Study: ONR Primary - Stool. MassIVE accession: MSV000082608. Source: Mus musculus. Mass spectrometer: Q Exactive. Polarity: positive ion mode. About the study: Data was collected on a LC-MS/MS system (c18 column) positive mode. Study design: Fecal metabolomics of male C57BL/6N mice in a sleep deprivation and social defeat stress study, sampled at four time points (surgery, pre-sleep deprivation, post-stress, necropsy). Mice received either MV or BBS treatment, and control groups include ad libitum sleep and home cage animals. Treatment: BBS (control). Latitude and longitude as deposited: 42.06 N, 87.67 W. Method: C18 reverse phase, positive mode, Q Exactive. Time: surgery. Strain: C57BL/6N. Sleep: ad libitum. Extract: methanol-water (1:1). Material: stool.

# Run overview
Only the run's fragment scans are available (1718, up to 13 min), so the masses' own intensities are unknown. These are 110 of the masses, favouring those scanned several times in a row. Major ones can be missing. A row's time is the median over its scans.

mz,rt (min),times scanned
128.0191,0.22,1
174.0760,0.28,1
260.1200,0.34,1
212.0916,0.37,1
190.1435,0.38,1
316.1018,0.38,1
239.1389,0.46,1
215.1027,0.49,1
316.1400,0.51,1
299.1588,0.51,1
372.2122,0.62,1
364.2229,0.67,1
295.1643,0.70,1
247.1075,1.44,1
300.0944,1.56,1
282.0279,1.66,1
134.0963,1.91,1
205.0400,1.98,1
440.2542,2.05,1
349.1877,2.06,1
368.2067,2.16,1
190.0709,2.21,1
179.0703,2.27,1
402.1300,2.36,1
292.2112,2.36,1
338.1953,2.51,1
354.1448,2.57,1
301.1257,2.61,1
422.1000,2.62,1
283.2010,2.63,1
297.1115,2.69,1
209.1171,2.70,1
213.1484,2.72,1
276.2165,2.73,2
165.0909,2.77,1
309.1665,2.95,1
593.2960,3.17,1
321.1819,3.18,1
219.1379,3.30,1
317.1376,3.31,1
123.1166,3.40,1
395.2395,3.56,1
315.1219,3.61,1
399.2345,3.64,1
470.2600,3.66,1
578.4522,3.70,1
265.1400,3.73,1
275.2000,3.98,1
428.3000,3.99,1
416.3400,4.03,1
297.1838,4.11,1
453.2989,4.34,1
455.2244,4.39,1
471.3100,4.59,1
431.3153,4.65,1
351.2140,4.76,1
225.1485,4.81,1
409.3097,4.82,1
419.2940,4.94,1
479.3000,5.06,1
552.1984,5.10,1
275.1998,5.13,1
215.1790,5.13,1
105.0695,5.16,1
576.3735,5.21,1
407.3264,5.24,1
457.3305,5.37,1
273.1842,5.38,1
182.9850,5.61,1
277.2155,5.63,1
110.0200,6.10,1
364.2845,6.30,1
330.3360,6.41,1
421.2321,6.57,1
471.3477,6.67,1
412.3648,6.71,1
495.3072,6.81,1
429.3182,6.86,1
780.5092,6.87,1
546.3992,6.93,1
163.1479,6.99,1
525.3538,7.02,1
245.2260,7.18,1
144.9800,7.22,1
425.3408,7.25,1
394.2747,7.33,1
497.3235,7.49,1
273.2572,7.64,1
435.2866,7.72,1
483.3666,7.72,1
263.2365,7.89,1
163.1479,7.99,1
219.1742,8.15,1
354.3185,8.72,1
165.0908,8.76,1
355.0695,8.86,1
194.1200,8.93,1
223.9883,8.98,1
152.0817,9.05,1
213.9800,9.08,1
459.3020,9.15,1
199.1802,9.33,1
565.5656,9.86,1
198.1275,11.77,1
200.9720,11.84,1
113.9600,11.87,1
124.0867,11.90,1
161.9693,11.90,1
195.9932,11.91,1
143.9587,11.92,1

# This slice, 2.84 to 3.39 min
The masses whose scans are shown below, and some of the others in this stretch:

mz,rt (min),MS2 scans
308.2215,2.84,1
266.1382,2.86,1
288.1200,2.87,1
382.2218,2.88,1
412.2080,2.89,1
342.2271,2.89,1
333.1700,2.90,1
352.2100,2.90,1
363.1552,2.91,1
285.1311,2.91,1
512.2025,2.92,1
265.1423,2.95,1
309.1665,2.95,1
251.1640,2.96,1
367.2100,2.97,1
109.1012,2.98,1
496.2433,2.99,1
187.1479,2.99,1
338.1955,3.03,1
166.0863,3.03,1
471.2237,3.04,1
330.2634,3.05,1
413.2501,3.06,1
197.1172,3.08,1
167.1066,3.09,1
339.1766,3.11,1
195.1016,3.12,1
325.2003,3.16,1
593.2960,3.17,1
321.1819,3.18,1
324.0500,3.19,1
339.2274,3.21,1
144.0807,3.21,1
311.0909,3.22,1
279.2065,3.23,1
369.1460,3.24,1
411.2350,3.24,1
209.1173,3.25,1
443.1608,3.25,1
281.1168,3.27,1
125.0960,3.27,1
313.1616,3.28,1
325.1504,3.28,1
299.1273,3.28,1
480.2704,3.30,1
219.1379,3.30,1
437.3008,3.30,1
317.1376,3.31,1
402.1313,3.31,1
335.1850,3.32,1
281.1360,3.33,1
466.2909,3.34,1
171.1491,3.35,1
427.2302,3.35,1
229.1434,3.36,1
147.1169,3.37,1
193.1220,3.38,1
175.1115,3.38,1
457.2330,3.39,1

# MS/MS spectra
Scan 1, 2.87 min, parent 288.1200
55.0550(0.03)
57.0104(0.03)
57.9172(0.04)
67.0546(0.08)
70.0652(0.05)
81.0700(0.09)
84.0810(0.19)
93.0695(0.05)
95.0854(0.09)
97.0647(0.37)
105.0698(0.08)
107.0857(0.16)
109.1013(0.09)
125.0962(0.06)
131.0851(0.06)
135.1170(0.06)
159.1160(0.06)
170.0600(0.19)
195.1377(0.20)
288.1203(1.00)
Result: Best ion formula, uncertain: C14H19NNaO4+. A better scan would help confirm this. (p = 0.73).
Structure candidates for C14H19NO4 [M+Na]+, most likely first:
  0.18 (4-nitrophenyl) octanoate, CCCCCCCC(=O)Oc1ccc([N+](=O)[O-])cc1
  0.04 CNC(=O)CC(C(=O)O)c1ccc(OC(C)C)cc1
  0.78 not listed

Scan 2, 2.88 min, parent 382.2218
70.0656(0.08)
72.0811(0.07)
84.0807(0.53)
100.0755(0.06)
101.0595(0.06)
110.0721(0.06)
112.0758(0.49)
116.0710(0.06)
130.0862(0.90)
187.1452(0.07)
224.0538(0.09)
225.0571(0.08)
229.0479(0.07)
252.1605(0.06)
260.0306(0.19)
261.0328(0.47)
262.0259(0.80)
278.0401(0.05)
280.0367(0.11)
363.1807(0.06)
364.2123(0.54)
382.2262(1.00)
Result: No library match. No formula scored well. Neutral losses: H2O to 364.2123. Small ions: 130.0862 C6H12NO2+, 112.0758 C6H10NO+, 84.0807 C5H10N+, 72.0811 C4H10N+, 70.0656 C4H8N+.

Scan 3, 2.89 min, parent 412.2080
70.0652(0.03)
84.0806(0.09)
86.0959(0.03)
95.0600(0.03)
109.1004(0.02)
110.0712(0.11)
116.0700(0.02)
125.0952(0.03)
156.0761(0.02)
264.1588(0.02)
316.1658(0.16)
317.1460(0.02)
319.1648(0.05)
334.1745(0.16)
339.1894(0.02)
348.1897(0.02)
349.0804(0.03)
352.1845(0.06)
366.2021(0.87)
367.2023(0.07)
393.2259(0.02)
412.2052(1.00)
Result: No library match. Candidate ion formulas, none certain: C19H30N3O7+, score 0.44. Neutral losses: CH2O2 to 366.2021. Small ions: 110.0712 C5H8N3+, 84.0806 C5H10N+.

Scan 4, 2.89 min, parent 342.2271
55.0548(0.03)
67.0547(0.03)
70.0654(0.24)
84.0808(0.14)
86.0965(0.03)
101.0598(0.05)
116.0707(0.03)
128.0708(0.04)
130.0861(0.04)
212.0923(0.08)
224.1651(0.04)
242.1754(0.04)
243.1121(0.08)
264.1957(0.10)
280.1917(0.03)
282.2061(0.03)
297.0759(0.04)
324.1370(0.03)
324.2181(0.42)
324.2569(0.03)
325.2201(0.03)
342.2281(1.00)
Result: Assigned ions: 264.1957 C16H26NO2+, 224.1651 C13H22NO2+, 212.0923 C10H14NO4+, 101.0598 C5H9O2+, 84.0808 C5H10N+, 70.0654 C4H8N+. Ion formula C18H32NO5+; adduct and structure open. (p = 0.98)

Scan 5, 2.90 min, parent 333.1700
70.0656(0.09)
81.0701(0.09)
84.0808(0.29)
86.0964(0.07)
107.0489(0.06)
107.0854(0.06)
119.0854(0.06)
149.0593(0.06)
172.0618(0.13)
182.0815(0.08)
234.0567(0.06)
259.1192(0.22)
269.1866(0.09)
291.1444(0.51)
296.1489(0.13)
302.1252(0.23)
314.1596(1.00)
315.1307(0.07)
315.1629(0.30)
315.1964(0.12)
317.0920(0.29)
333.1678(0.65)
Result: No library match. No formula scored well. Small ions: 107.0489 C7H7O+, 86.0964 C5H12N+, 84.0808 C5H10N+, 81.0701 C6H9+, 70.0656 C4H8N+.

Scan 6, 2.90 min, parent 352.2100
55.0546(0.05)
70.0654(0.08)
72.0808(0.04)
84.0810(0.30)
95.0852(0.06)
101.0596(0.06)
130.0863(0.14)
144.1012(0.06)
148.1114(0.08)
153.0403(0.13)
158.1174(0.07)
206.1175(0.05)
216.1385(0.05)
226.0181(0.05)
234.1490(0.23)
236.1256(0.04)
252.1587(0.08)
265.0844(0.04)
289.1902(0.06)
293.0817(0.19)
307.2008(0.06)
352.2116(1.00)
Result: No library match. No formula scored well. Small ions: 158.1174 C8H16NO2+, 148.1114 C10H14N+, 130.0863 C6H12NO2+, 84.0810 C5H10N+, 70.0654 C4H8N+.

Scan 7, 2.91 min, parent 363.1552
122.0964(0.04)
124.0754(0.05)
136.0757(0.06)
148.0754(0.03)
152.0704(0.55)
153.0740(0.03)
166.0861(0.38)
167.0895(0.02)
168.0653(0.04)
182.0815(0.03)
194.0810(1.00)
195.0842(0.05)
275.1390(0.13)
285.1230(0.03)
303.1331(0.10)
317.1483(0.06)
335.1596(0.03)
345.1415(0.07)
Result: Best ion formula, uncertain: C18H28KO5+. This ion alone may not settle the call. Some main peaks are unassigned, so the spectrum may be mixed.

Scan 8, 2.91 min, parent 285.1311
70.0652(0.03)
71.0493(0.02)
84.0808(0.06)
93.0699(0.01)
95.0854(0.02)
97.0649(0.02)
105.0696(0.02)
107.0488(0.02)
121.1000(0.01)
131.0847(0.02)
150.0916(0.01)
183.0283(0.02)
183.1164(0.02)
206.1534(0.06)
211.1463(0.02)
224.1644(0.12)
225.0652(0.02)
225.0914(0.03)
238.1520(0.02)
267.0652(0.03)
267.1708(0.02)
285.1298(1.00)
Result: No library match. No formula scored well. Small ions: 107.0488 C7H7O+, 105.0696 C8H9+, 95.0854 C7H11+, 84.0808 C5H10N+, 70.0652 C4H8N+.

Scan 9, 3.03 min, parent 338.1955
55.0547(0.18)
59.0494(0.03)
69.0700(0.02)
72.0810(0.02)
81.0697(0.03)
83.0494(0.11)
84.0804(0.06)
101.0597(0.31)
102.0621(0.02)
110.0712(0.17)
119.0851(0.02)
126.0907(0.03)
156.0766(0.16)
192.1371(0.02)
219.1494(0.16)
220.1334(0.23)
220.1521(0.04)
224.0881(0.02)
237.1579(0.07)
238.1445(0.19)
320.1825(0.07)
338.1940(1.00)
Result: Peaks explained: 220.1334 C13H18NO2+, 101.0597 C5H9O2+. Ion formula C18H28NO5+; adduct and structure open. (p = 0.99).
Structure candidates for C18H27NO5 [M+H]+, most likely first:
  0.10 Neosarranicine, CC=C(C)C(=O)OC1CCN2CCC(COC(=O)C(=CC)CO)C12
  0.06 3,6-tigloyloxy-7-hydroxytropane, CC=C(C)C(=O)OC1CC2C(O)C(OC(=O)C(C)=CC)C(C1)N2C
  0.84 not listed

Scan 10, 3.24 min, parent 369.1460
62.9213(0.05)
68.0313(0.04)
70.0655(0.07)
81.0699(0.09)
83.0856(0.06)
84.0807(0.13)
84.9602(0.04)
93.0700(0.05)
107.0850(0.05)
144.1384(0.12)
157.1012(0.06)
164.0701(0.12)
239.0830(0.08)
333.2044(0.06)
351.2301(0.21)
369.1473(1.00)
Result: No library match. No formula scored well. Small ions: 144.1384 C8H18NO+, 84.0807 C5H10N+, 83.0856 C6H11+, 81.0699 C6H9+, 70.0655 C4H8N+.

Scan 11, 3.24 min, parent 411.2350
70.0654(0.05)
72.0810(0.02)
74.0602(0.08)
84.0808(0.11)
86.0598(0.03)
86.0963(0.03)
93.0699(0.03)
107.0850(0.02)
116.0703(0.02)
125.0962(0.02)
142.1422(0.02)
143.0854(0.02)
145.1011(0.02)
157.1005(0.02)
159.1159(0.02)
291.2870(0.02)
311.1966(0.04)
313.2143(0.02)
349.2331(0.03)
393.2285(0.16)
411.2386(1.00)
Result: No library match. No formula scored well. Small ions: 86.0963 C5H12N+, 86.0598 C4H8NO+, 84.0808 C5H10N+, 74.0602 C3H8NO+, 70.0654 C4H8N+.

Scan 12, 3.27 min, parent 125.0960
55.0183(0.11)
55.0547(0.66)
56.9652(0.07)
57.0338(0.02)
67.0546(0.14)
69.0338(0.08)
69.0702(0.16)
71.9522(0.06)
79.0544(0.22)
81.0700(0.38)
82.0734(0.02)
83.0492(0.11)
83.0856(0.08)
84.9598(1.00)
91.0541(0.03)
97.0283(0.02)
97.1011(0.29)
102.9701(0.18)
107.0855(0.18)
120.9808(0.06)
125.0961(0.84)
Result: Assigned ions: 97.1011 C7H13+, 81.0700 C6H9+, 55.0547 C4H7+. C8H13O+; most likely C8H12O as [M+H]+. No structure assigned. (p = 0.78)

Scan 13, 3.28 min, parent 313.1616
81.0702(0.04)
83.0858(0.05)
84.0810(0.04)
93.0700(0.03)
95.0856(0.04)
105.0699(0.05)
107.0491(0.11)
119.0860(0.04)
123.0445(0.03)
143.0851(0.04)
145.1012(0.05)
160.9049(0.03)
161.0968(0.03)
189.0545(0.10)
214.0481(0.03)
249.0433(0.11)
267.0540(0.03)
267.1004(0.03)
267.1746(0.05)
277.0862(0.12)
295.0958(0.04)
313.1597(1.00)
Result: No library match. No formula scored well. Small ions: 145.1012 C11H13+, 107.0491 C7H7O+, 105.0699 C8H9+, 95.0856 C7H11+, 83.0858 C6H11+.

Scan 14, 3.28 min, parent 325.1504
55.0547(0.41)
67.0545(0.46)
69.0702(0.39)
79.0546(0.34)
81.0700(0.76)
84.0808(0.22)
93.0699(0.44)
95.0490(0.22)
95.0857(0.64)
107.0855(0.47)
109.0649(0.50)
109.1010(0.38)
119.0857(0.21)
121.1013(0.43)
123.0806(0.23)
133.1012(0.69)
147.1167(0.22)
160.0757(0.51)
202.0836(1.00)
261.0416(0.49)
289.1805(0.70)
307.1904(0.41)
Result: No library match. No formula scored well. Small ions: 133.1012 C10H13+, 109.0649 C7H9O+, 107.0855 C8H11+, 95.0857 C7H11+, 81.0700 C6H9+.

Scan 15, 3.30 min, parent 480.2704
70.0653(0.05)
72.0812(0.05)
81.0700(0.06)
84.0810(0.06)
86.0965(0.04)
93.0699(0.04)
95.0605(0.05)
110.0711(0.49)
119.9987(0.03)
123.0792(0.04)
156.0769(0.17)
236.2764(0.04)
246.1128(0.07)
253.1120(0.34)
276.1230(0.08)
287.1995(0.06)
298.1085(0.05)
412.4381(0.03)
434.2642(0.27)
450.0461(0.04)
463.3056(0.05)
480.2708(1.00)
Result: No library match. No formula scored well. Neutral losses: CH2O2 to 434.2642. Small ions: 156.0769 C6H10N3O2+, 110.0711 C5H8N3+, 84.0810 C5H10N+, 81.0700 C6H9+, 70.0653 C4H8N+.

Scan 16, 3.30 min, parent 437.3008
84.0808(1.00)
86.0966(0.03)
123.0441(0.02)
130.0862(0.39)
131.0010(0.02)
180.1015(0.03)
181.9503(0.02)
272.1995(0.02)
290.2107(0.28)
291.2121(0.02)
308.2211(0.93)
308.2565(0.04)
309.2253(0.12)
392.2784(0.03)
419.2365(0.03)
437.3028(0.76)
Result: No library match. Candidate ion formulas, none certain: C24H41N2O5+, score 0.84. Under C24H41N2O5+: peaks explained: 308.2211 C18H30NO3+, 290.2107 C18H28NO2+, 130.0862 C6H12NO2+, 84.0808 C5H10N+.

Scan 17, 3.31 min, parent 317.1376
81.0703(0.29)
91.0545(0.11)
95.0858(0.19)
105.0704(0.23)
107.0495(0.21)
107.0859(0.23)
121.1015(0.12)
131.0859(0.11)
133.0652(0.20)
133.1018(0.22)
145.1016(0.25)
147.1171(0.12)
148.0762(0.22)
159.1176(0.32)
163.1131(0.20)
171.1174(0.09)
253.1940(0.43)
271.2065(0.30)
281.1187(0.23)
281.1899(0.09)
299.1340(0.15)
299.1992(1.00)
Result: Ion formula C18H21O5+; adduct and structure open. This ion alone may not settle the call. (p = 0.97)

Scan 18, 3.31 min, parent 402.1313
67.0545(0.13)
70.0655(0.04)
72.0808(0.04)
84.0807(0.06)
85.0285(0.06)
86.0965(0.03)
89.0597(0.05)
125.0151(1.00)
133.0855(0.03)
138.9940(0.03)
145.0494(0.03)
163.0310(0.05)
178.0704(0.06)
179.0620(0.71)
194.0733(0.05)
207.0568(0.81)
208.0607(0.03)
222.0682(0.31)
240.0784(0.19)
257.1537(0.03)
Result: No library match. Candidate ion formulas, none certain: C17H25NO8P+, score 0.65. Under C17H25NO8P+: fragments: 240.0784 C11H15NO3P+, 178.0704 C6H12NO5+, 85.0285 C4H5O2+, 67.0545 C5H7+. Neutral losses: C6H10O5 to 240.0784, C6H12O6 to 222.0682.

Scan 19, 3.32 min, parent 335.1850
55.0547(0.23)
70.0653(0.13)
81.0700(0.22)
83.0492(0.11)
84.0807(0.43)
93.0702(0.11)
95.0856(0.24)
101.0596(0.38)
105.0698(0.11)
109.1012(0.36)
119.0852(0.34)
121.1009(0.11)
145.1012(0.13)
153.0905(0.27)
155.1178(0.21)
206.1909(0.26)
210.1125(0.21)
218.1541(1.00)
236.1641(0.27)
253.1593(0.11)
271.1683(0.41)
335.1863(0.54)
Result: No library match. No formula scored well. Neutral losses: CH2O2 + H2O to 271.1683. Small ions: 119.0852 C9H11+, 109.1012 C8H13+, 101.0596 C5H9O2+, 95.0856 C7H11+, 84.0807 C5H10N+.

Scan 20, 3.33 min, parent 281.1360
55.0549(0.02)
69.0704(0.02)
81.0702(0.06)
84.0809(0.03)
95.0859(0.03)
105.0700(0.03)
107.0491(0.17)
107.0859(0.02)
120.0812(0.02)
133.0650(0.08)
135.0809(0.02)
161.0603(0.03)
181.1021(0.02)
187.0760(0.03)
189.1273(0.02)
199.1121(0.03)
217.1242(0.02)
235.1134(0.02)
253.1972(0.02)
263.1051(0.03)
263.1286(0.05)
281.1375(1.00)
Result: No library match. No formula scored well. Small ions: 107.0859 C8H11+, 105.0700 C8H9+, 95.0859 C7H11+, 84.0809 C5H10N+, 81.0702 C6H9+.

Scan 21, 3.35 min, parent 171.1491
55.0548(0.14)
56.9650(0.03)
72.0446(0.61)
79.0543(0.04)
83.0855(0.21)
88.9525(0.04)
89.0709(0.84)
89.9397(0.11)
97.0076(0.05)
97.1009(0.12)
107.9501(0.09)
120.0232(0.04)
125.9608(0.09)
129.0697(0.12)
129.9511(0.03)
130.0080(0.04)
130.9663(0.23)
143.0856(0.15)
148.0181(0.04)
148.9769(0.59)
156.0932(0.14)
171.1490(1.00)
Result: Fragment formulas: 97.1009 C7H13+, 89.0709 C3H9N2O+, 83.0855 C6H11+, 79.0543 C6H7+, 72.0446 C3H6NO+, 55.0548 C4H7+. [M+H]+ of C9H18N2O; best candidate, uncertain: 3-Cyclohexyl-1,1-dimethylurea, CN(C)C(=O)NC1CCCCC1. (p = 0.58).
Structure candidates for C9H18N2O [M+H]+, most likely first:
  0.58 3-Cyclohexyl-1,1-dimethylurea, CN(C)C(=O)NC1CCCCC1
  0.42 not listed

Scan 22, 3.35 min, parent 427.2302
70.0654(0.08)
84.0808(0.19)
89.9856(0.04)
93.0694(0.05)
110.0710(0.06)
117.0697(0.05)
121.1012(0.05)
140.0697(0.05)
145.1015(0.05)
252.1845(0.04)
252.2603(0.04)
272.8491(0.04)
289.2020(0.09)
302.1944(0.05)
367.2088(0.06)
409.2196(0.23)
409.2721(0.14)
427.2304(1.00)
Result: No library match. No formula scored well. Neutral losses: H2O to 409.2196, C2H4O2 to 367.2088. Small ions: 145.1015 C11H13+, 121.1012 C9H13+, 110.0710 C5H8N3+, 84.0808 C5H10N+, 70.0654 C4H8N+.

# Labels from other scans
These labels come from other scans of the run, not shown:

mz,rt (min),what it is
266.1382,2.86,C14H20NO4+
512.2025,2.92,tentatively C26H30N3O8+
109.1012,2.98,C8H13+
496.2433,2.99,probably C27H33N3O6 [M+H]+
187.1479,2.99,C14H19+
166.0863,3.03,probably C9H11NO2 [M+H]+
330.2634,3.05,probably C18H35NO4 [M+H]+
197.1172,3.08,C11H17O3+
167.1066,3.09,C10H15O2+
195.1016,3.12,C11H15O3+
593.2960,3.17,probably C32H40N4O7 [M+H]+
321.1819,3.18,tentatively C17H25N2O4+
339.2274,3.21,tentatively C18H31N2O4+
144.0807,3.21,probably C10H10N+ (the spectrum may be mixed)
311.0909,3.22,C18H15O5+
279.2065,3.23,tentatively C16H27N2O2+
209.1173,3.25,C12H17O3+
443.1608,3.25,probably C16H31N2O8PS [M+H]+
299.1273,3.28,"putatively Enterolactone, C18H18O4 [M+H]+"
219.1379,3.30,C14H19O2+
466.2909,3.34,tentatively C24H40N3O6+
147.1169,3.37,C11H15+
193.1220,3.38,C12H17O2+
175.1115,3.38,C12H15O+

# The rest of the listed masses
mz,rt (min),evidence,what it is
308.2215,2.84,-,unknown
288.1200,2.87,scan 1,tentatively C14H19NNaO4+
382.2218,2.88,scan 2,unknown
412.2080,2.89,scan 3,unknown
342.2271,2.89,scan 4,C18H32NO5+
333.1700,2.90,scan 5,unknown
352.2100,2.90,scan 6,unknown
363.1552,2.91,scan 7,tentatively C18H28KO5+ (the spectrum may be mixed)
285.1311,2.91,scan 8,unknown
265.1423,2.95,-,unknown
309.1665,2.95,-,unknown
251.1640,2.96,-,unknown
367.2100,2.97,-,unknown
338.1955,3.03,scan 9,C18H28NO5+
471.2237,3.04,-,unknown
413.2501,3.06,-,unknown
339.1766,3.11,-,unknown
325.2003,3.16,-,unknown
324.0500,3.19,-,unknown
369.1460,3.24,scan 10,unknown
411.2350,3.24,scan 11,unknown
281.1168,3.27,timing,probably [M+H-H2O]+ of the molecule that gives 299.1273 (putatively Enterolactone)
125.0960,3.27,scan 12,probably C8H12O [M+H]+
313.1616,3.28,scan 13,unknown
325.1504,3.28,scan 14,unknown
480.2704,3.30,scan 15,unknown
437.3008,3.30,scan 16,unknown
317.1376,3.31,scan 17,probably C18H21O5+
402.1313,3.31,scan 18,unknown
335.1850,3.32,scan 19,unknown
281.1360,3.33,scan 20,unknown
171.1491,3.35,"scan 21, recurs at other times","tentatively 3-Cyclohexyl-1,1-dimethylurea, C9H18N2O [M+H]+ (perhaps background, or a peak's tail)"
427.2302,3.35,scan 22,unknown
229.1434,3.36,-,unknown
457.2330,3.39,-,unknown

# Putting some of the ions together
- At 3.28 min, 2 masses probably come from one molecule, putatively Enterolactone (C18H18O4): 299.1273 [M+H]+ and 281.1168 [M+H-H2O]+.